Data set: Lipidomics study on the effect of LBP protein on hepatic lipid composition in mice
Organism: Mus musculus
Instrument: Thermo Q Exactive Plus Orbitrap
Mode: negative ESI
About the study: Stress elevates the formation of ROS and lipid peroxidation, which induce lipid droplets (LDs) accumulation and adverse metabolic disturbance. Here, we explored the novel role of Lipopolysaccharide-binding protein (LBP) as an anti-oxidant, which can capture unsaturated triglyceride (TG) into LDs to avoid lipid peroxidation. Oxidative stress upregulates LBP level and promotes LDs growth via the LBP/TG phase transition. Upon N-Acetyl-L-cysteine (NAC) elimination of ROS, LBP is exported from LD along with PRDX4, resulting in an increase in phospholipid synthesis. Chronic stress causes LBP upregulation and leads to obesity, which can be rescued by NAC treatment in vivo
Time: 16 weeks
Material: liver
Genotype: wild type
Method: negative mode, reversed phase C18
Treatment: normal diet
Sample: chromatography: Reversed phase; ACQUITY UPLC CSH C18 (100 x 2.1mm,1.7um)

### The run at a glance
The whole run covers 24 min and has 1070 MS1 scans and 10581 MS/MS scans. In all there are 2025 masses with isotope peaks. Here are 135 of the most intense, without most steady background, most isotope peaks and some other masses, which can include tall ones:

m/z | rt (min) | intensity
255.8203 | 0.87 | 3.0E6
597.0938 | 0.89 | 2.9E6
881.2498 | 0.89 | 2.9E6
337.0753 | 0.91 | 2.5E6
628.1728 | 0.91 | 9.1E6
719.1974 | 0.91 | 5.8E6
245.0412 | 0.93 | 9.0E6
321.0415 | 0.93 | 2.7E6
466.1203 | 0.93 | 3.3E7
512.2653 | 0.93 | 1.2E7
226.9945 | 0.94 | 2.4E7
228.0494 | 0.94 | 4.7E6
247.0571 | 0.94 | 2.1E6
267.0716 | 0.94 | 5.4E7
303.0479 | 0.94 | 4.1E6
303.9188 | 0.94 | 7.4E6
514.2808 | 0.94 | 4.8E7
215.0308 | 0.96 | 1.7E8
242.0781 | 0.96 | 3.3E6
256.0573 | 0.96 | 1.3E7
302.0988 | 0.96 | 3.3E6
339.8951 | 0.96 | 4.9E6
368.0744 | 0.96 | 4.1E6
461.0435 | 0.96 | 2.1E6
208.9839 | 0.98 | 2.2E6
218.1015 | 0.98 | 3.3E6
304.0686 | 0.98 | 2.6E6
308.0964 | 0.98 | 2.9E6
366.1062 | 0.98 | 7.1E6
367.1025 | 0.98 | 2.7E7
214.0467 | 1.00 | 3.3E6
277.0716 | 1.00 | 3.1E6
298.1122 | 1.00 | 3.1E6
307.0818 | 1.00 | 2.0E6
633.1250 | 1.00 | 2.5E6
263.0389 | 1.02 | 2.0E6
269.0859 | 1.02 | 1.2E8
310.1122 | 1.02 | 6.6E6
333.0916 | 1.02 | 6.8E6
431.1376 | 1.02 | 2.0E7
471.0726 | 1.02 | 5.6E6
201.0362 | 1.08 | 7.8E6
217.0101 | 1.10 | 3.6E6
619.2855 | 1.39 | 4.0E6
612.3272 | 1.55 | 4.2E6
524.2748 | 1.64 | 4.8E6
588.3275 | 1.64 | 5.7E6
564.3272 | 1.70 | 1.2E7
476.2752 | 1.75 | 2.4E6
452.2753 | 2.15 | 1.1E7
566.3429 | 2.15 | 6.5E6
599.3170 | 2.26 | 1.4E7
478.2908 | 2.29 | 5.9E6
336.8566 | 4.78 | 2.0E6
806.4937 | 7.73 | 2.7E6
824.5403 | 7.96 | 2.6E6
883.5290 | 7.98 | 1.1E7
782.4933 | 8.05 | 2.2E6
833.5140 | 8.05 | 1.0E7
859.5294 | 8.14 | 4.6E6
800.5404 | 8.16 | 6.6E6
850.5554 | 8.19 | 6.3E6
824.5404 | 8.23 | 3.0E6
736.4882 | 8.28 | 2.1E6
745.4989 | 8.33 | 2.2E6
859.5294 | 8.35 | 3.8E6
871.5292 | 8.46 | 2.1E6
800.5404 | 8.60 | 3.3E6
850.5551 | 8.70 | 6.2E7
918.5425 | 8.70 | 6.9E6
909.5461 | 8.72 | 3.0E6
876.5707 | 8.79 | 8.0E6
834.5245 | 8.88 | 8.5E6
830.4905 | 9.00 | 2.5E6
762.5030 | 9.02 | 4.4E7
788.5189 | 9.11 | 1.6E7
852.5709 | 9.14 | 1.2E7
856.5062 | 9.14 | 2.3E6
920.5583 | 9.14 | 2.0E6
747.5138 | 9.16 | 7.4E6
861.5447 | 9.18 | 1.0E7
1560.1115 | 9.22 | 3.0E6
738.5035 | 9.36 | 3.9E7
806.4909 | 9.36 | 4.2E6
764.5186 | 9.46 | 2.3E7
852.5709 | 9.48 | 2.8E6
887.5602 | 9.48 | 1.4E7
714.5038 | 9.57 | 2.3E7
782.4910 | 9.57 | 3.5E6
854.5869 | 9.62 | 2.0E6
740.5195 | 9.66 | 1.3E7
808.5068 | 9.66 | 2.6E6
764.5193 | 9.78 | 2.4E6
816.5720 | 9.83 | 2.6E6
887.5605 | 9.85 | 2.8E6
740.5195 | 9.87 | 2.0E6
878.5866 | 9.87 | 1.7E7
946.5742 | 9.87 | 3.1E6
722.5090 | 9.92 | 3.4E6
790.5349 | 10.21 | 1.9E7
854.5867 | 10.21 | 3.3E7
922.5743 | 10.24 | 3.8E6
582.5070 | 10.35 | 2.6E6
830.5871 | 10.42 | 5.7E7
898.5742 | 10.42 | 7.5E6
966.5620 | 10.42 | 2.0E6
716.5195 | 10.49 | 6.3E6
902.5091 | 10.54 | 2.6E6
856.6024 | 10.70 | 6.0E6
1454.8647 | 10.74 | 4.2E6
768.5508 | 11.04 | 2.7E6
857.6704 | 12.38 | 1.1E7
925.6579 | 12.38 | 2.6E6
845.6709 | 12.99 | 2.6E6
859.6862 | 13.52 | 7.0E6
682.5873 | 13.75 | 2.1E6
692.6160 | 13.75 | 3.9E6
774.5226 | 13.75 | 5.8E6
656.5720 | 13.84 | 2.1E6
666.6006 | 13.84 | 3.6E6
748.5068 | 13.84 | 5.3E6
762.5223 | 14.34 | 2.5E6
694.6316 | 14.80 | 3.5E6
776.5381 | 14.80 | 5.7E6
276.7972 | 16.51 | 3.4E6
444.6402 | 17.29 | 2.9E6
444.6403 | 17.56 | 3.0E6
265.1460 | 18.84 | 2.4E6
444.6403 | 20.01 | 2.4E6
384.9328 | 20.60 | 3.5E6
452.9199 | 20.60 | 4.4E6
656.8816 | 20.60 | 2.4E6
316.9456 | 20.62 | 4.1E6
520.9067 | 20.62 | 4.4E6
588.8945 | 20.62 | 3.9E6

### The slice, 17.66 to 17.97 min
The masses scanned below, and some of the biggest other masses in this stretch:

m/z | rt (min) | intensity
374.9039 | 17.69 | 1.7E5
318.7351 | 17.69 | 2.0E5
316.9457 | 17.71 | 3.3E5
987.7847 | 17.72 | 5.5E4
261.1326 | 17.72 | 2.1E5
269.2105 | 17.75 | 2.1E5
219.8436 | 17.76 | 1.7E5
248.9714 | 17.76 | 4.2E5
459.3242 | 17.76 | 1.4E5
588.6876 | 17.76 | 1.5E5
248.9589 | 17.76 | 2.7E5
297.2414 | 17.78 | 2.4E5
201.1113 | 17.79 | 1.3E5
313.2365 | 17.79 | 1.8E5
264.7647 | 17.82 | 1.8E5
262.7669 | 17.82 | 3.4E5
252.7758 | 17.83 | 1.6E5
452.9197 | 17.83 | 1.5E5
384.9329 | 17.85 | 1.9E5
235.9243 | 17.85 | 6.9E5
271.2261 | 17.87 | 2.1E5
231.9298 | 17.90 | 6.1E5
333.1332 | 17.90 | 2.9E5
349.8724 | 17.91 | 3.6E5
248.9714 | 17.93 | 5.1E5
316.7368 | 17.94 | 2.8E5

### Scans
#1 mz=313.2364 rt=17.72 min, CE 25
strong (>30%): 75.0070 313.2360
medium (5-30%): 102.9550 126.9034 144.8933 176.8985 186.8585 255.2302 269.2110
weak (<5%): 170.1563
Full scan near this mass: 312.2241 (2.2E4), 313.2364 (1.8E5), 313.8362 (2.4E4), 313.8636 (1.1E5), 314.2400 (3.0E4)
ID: Ion formula probably C18H33O4-.

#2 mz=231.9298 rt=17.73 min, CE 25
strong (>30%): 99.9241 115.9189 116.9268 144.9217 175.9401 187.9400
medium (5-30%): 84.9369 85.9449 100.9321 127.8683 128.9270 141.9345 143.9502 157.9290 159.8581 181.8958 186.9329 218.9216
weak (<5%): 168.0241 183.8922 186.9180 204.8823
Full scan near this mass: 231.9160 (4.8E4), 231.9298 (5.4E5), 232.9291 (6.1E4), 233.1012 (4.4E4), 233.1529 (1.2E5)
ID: Likely inorganic or metal-containing ion. Confidence 0.80.

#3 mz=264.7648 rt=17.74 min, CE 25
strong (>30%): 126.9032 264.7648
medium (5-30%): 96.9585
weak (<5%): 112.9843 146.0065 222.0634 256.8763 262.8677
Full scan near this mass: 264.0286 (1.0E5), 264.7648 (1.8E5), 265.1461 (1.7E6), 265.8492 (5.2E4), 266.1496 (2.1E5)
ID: Likely inorganic or metal-containing ion. Confidence 0.80. The spectrum may be mixed.

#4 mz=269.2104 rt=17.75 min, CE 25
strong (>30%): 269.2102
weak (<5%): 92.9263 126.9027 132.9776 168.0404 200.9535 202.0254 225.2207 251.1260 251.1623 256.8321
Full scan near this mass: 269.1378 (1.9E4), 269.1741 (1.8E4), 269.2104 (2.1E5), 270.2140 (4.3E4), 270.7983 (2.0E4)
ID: Ion formula probably C16H29O3-. A better scan would help confirm this.

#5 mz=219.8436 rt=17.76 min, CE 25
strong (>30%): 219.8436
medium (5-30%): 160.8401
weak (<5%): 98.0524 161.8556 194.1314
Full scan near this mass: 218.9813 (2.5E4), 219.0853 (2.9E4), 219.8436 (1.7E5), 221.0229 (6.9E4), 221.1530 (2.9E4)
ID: Likely inorganic or metal-containing ion. Confidence 0.65.

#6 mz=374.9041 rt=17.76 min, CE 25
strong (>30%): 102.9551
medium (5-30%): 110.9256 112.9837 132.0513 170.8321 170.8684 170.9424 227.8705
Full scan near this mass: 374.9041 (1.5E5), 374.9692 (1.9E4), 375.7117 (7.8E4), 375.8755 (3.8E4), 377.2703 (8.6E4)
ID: Likely inorganic or metal-containing ion. Confidence 0.80.

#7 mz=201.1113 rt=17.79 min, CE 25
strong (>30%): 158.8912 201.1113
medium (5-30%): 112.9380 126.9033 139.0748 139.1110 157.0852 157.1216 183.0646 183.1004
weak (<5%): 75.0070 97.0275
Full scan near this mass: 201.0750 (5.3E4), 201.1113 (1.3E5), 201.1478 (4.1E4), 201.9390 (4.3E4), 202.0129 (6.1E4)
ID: Ion formula probably C10H17O4-. Confidence 0.69.
Peak assignments: 139.0748 C8H11O2-; 139.1110 C9H15O-; 157.0852 C8H13O3-; 157.1216 C9H17O2-; 183.1004 C10H15O3-; 201.1113 C10H17O4- (precursor)

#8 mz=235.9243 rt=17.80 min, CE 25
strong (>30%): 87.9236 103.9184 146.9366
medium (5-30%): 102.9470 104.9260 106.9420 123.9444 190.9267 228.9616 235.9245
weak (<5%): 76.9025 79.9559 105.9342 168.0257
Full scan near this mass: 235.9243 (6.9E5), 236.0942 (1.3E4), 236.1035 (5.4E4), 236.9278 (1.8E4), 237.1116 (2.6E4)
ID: Likely inorganic or metal-containing ion. Confidence 0.80.

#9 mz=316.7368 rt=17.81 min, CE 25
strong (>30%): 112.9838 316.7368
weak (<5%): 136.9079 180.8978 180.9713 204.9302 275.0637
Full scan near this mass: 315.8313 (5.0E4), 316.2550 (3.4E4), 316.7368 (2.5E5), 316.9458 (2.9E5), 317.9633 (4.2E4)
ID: Likely inorganic or metal-containing ion. Confidence 0.80. The spectrum may be mixed.

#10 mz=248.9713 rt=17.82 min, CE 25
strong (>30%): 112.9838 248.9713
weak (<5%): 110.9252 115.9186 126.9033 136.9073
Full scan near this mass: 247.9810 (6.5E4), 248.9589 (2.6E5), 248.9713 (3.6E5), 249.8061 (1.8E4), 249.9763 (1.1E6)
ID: Likely inorganic or metal-containing ion. Confidence 0.80.

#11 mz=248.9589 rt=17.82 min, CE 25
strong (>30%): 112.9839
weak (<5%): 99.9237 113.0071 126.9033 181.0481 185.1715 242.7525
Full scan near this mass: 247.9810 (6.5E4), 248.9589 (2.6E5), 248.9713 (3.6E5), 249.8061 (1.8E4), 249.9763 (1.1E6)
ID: Likely inorganic or metal-containing ion. Confidence 0.65. The spectrum may be mixed.

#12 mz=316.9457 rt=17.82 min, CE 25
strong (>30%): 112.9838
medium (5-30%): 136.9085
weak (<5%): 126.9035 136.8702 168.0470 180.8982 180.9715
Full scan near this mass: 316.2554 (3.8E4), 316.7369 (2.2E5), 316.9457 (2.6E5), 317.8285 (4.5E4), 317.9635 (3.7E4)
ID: Likely inorganic or metal-containing ion. Confidence 0.80. The spectrum may be mixed.

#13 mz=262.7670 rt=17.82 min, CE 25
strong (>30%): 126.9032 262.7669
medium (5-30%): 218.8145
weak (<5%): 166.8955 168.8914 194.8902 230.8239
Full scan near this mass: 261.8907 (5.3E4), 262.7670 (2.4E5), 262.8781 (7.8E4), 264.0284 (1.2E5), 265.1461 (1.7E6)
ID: Likely inorganic or metal-containing ion. Confidence 0.80.

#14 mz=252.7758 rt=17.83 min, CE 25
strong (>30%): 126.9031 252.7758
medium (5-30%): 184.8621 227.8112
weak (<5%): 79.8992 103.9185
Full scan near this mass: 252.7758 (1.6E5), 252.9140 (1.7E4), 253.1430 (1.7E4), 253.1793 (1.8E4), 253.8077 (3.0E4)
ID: Likely inorganic or metal-containing ion. Confidence 0.80.

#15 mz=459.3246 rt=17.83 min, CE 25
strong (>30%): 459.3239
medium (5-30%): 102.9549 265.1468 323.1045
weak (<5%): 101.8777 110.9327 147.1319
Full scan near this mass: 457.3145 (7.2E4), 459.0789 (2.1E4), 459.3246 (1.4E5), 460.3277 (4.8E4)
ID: Ion formula probably C32H43O2-. Another ion of the same compound would help confirm this.

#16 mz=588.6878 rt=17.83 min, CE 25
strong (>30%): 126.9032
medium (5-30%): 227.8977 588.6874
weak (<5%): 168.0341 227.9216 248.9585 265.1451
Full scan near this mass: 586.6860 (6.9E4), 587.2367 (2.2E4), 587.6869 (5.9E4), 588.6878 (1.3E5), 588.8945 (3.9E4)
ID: Likely inorganic or metal-containing ion. A better scan would help confirm this. Confidence 0.78.

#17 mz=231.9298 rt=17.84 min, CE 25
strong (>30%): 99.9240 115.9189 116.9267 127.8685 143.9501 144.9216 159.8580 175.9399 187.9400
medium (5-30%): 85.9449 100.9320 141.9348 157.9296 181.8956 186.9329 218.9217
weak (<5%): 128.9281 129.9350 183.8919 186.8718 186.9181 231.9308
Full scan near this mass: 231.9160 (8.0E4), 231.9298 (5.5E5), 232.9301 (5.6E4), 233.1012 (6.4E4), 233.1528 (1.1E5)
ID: Likely inorganic or metal-containing ion. Confidence 0.80.

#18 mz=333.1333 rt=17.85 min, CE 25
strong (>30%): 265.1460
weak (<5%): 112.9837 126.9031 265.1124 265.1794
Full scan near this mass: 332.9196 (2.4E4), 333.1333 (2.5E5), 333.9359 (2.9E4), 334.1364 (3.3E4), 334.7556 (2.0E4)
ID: Tentatively Dodecyl sulfate, CCCCCCCCCCCCOS(=O)(=O)O or a related isomer (C12H26O4S, [M-H+HCOONa]-). Another ion of the same compound would help confirm this. Confidence 0.69.
Peak assignments: 265.1460 C12H25O4S-

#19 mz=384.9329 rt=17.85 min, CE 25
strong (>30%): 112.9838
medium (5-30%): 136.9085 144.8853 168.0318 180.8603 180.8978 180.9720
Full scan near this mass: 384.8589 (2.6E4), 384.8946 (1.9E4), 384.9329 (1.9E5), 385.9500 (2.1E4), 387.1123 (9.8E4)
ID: Likely inorganic or metal-containing ion. Confidence 0.80.

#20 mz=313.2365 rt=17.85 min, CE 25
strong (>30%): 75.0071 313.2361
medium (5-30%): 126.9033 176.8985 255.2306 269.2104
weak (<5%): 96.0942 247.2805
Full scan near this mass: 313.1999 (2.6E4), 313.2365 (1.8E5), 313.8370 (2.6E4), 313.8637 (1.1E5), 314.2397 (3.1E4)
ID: Ion formula probably C18H33O4-.

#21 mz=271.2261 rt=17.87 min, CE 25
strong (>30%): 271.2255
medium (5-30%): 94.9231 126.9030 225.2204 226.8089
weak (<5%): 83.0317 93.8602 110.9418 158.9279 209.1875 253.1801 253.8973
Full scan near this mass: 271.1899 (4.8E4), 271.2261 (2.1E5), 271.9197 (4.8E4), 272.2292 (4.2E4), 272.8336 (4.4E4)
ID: Ion formula probably C16H31O3-. A better scan would help confirm this.

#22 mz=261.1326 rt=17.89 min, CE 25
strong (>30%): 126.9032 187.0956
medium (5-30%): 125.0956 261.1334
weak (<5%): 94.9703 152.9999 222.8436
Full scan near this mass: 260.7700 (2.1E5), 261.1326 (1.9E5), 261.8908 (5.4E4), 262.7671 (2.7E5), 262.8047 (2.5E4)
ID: Ion formula probably C12H21O6-. A better scan would help confirm this. The spectrum may be mixed.

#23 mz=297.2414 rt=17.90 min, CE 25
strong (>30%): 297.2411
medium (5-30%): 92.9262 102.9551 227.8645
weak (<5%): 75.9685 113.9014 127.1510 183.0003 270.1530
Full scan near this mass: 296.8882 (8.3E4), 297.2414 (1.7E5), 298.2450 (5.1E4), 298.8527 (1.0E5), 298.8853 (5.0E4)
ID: Ion formula probably C18H33O3-. A better scan would help confirm this.

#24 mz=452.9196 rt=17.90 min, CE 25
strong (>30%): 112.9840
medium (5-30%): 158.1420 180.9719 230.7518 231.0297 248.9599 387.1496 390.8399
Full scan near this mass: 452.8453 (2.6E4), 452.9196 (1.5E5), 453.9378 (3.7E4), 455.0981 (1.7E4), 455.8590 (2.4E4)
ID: Likely salt cluster ion: C7H7O14Na6-. Confidence 0.91.

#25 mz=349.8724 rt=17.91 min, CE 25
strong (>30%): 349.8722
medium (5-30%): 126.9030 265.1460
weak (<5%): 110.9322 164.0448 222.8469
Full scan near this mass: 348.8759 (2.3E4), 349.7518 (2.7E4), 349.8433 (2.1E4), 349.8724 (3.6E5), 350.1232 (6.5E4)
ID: Likely inorganic or metal-containing ion. Confidence 0.80.

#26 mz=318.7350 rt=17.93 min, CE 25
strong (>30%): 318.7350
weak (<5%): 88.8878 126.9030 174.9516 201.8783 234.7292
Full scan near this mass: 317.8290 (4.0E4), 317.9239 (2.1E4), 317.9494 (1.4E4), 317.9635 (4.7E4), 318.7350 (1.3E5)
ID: Likely inorganic or metal-containing ion. Confidence 0.65.

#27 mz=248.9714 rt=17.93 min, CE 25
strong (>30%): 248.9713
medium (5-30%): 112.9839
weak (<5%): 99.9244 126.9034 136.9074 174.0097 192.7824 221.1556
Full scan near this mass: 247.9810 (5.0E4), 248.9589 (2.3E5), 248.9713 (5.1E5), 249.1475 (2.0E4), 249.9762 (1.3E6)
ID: Likely inorganic or metal-containing ion. Confidence 0.80.

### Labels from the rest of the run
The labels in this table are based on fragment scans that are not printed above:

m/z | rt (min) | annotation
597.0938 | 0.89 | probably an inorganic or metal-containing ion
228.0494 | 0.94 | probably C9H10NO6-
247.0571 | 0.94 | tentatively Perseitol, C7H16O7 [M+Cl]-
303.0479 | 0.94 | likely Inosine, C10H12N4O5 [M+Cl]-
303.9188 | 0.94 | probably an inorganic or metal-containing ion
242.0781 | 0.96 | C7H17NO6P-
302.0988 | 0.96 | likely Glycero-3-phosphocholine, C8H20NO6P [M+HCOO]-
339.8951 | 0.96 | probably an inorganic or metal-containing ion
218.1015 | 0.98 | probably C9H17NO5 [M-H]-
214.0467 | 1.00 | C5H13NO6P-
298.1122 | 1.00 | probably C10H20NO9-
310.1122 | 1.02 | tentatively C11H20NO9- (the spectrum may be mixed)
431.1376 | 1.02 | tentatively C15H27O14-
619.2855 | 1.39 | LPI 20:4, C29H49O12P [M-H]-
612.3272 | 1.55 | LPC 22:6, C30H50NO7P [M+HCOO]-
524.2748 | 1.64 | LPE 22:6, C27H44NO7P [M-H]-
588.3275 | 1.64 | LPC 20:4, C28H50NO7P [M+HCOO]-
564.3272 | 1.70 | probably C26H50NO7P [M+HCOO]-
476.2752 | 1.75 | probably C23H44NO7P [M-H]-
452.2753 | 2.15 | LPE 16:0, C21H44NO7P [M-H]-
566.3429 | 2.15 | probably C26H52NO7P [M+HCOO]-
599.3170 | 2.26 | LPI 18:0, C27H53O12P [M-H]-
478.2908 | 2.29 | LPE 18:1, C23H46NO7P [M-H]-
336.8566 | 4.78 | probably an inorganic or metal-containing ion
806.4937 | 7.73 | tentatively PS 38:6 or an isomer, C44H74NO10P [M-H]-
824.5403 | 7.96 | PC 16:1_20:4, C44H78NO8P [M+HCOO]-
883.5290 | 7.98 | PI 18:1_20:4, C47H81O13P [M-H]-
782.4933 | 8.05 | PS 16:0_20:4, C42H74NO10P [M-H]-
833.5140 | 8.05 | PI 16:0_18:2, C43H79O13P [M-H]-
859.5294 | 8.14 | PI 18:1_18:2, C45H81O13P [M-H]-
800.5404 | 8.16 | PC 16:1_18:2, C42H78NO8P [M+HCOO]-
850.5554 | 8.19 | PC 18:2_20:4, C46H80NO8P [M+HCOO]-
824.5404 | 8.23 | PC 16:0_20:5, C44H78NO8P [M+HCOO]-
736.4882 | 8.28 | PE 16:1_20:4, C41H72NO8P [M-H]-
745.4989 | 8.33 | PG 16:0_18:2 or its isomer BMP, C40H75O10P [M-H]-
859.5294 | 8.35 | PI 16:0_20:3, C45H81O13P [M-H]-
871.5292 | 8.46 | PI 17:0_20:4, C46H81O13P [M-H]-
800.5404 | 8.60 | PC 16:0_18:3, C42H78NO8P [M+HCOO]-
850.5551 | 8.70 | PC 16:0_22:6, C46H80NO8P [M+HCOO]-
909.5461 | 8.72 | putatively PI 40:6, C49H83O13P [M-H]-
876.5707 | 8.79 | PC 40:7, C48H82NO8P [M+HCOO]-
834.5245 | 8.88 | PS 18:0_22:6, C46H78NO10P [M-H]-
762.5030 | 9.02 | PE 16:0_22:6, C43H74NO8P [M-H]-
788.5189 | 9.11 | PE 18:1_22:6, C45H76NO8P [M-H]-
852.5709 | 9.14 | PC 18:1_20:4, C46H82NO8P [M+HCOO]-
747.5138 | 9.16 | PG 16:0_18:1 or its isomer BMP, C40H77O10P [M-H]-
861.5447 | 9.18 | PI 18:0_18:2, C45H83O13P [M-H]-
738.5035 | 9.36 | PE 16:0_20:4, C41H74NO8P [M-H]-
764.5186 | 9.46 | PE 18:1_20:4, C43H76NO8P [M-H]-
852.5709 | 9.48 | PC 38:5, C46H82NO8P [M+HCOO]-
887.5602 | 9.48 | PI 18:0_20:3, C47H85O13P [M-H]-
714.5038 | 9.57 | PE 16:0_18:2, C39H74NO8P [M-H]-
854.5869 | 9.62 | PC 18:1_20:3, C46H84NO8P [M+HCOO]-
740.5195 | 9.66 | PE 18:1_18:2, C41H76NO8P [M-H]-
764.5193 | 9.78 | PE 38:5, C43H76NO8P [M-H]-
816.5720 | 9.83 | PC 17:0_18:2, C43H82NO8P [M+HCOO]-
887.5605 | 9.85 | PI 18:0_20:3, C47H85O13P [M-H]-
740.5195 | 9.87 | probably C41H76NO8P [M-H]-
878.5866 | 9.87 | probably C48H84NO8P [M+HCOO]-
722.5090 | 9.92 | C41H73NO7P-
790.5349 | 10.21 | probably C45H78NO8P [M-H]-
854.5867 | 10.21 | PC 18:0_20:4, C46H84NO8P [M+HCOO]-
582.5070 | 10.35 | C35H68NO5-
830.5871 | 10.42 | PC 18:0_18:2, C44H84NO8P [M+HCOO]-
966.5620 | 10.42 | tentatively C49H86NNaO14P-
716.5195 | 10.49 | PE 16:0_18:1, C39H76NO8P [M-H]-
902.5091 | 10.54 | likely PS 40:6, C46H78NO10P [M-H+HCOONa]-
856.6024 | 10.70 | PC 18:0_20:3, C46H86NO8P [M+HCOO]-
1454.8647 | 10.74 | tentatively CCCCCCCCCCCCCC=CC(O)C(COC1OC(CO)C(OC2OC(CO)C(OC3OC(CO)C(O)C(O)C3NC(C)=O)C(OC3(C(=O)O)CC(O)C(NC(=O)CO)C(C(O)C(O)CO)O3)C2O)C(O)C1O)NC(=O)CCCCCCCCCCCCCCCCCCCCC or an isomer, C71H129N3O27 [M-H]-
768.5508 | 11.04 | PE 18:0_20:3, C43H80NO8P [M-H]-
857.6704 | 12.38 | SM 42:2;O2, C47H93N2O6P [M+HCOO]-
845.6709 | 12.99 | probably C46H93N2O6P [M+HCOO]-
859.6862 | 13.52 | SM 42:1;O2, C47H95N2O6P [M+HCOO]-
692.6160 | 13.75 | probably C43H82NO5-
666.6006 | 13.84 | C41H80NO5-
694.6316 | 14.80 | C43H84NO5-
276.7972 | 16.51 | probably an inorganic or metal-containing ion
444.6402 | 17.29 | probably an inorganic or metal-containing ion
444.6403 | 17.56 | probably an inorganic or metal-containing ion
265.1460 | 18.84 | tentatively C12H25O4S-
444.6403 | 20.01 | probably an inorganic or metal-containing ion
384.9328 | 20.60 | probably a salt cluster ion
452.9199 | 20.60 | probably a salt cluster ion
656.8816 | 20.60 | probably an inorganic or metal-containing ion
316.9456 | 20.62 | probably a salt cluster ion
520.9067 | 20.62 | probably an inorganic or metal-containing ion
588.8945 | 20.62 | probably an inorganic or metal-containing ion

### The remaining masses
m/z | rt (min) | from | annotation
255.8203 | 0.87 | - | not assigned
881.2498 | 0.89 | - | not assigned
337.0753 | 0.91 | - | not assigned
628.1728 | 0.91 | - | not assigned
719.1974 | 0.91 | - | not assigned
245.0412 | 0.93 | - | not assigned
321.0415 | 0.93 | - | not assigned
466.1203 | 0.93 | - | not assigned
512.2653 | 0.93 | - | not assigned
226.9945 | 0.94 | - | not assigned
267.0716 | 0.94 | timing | probably [M-H]- of the molecule that gives 303.0479 (likely Inosine)
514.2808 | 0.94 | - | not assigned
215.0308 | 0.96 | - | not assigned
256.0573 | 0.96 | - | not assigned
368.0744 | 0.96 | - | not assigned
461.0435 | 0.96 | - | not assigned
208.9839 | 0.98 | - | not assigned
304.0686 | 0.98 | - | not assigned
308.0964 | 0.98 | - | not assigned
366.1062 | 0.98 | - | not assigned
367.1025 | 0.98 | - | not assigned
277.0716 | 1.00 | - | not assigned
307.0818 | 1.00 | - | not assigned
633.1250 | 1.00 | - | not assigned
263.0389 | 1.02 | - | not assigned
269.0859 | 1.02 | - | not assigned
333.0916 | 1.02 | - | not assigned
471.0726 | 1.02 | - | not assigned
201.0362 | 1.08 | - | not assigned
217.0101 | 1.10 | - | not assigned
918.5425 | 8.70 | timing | probably [M+HCOO+HCOONa]- of the molecule that gives 850.5551 (PC 16:0_22:6)
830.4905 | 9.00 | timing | probably [M-H+HCOONa]- of the molecule that gives 762.5030 (PE 16:0_22:6)
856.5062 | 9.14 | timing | probably [M-H+HCOONa]- of the molecule that gives 788.5189 (PE 18:1_22:6)
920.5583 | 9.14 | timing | probably [M+HCOO+HCOONa]- of the molecule that gives 852.5709 (PC 18:1_20:4)
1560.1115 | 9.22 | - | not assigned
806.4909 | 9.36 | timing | probably [M-H+HCOONa]- of the molecule that gives 738.5035 (PE 16:0_20:4)
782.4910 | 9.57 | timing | probably [M-H+HCOONa]- of the molecule that gives 714.5038 (PE 16:0_18:2)
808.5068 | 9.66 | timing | probably [M-H+HCOONa]- of the molecule that gives 740.5195 (PE 18:1_18:2)
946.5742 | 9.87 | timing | probably [M+HCOO+HCOONa]- of the molecule that gives 878.5866 (C48H84NO8P)
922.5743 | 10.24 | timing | probably [M+HCOO+HCOONa]- of the molecule that gives 854.5867 (PC 18:0_20:4)
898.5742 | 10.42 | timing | probably [M+HCOO+HCOONa]- of the molecule that gives 830.5871 (PC 18:0_18:2)
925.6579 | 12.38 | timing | probably [M+HCOO+HCOONa]- of the molecule that gives 857.6704 (SM 42:2;O2)
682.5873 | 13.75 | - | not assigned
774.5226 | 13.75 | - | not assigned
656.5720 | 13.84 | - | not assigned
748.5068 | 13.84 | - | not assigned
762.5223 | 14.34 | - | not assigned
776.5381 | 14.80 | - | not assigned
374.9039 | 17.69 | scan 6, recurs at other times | probably an inorganic or metal-containing ion (perhaps background, or a peak's tail)
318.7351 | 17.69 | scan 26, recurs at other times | probably an inorganic or metal-containing ion (perhaps background, or a peak's tail)
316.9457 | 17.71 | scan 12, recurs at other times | probably an inorganic or metal-containing ion (perhaps background, or a peak's tail)
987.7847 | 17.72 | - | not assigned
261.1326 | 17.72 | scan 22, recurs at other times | tentatively C12H21O6- (the spectrum may be mixed) (perhaps background, or a peak's tail)
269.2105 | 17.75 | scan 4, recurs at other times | tentatively C16H29O3- (perhaps background, or a peak's tail)
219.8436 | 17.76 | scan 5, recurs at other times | probably an inorganic or metal-containing ion (perhaps background, or a peak's tail)
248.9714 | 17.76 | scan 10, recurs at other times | probably an inorganic or metal-containing ion (perhaps background, or a peak's tail)
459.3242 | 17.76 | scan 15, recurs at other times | tentatively C32H43O2- (perhaps background, or a peak's tail)
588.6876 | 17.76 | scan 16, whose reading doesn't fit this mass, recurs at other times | not assigned (perhaps background, or a peak's tail)
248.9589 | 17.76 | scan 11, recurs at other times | probably an inorganic or metal-containing ion (perhaps background, or a peak's tail)
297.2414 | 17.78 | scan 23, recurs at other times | tentatively C18H33O3- (perhaps background, or a peak's tail)
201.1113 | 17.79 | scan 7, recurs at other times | tentatively C10H17O4- (perhaps background, or a peak's tail)
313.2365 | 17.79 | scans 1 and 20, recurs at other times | tentatively C18H33O4- (perhaps background, or a peak's tail)
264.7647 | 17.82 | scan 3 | probably an inorganic or metal-containing ion
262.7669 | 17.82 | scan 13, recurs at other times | probably an inorganic or metal-containing ion (perhaps background, or a peak's tail)
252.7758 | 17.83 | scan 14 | probably an inorganic or metal-containing ion
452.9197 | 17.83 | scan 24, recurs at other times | probably a salt cluster ion (perhaps background, or a peak's tail)
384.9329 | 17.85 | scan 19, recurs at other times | probably an inorganic or metal-containing ion (perhaps background, or a peak's tail)
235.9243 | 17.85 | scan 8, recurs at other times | probably an inorganic or metal-containing ion (perhaps background, or a peak's tail)
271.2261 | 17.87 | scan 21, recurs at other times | tentatively C16H31O3- (perhaps background, or a peak's tail)
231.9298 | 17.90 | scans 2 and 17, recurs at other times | probably an inorganic or metal-containing ion (perhaps background, or a peak's tail)
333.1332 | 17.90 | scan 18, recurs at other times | tentatively Dodecyl sulfate or an isomer, C12H26O4S [M-H+HCOONa]-, usually a lab contaminant (perhaps background, or a peak's tail)
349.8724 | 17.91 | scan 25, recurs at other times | probably an inorganic or metal-containing ion (perhaps background, or a peak's tail)
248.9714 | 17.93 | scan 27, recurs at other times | probably an inorganic or metal-containing ion (perhaps background, or a peak's tail)
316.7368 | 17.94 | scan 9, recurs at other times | probably an inorganic or metal-containing ion (perhaps background, or a peak's tail)

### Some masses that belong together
- At 0.94 min, 2 masses probably come from one molecule, likely Inosine (C10H12N4O5): 303.0479 [M+Cl]- and 267.0716 [M-H]-.
- At 8.70 min, 2 masses probably come from one molecule, PC 16:0_22:6 (C46H80NO8P): 850.5551 [M+HCOO]- and 918.5425 [M+HCOO+HCOONa]-.
- At 9.02 min, 2 masses probably come from one molecule, PE 16:0_22:6 (C43H74NO8P): 762.5030 [M-H]- and 830.4905 [M-H+HCOONa]-.
- At 9.11 min, 2 masses probably come from one molecule, PE 18:1_22:6 (C45H76NO8P): 788.5189 [M-H]- and 856.5062 [M-H+HCOONa]-.
- At 9.14 min, 2 masses probably come from one molecule, PC 18:1_20:4 (C46H82NO8P): 852.5709 [M+HCOO]- and 920.5583 [M+HCOO+HCOONa]-.
- At 9.36 min, 2 masses probably come from one molecule, PE 16:0_20:4 (C41H74NO8P): 738.5035 [M-H]- and 806.4909 [M-H+HCOONa]-.
- At 9.57 min, 2 masses probably come from one molecule, PE 16:0_18:2 (C39H74NO8P): 714.5038 [M-H]- and 782.4910 [M-H+HCOONa]-.
- At 9.66 min, 2 masses probably come from one molecule, PE 18:1_18:2 (C41H76NO8P): 740.5195 [M-H]- and 808.5068 [M-H+HCOONa]-.
- At 9.87 min, 2 masses probably come from one molecule, C48H84NO8P: 878.5866 [M+HCOO]- and 946.5742 [M+HCOO+HCOONa]-.
- At 10.21 min, 2 masses probably come from one molecule, PC 18:0_20:4 (C46H84NO8P): 854.5867 [M+HCOO]- and 922.5743 [M+HCOO+HCOONa]-.
- At 10.42 min, 2 masses probably come from one molecule, PC 18:0_18:2 (C44H84NO8P): 830.5871 [M+HCOO]- and 898.5742 [M+HCOO+HCOONa]-.
- At 12.38 min, 2 masses probably come from one molecule, SM 42:2;O2 (C47H93N2O6P): 857.6704 [M+HCOO]- and 925.6579 [M+HCOO+HCOONa]-.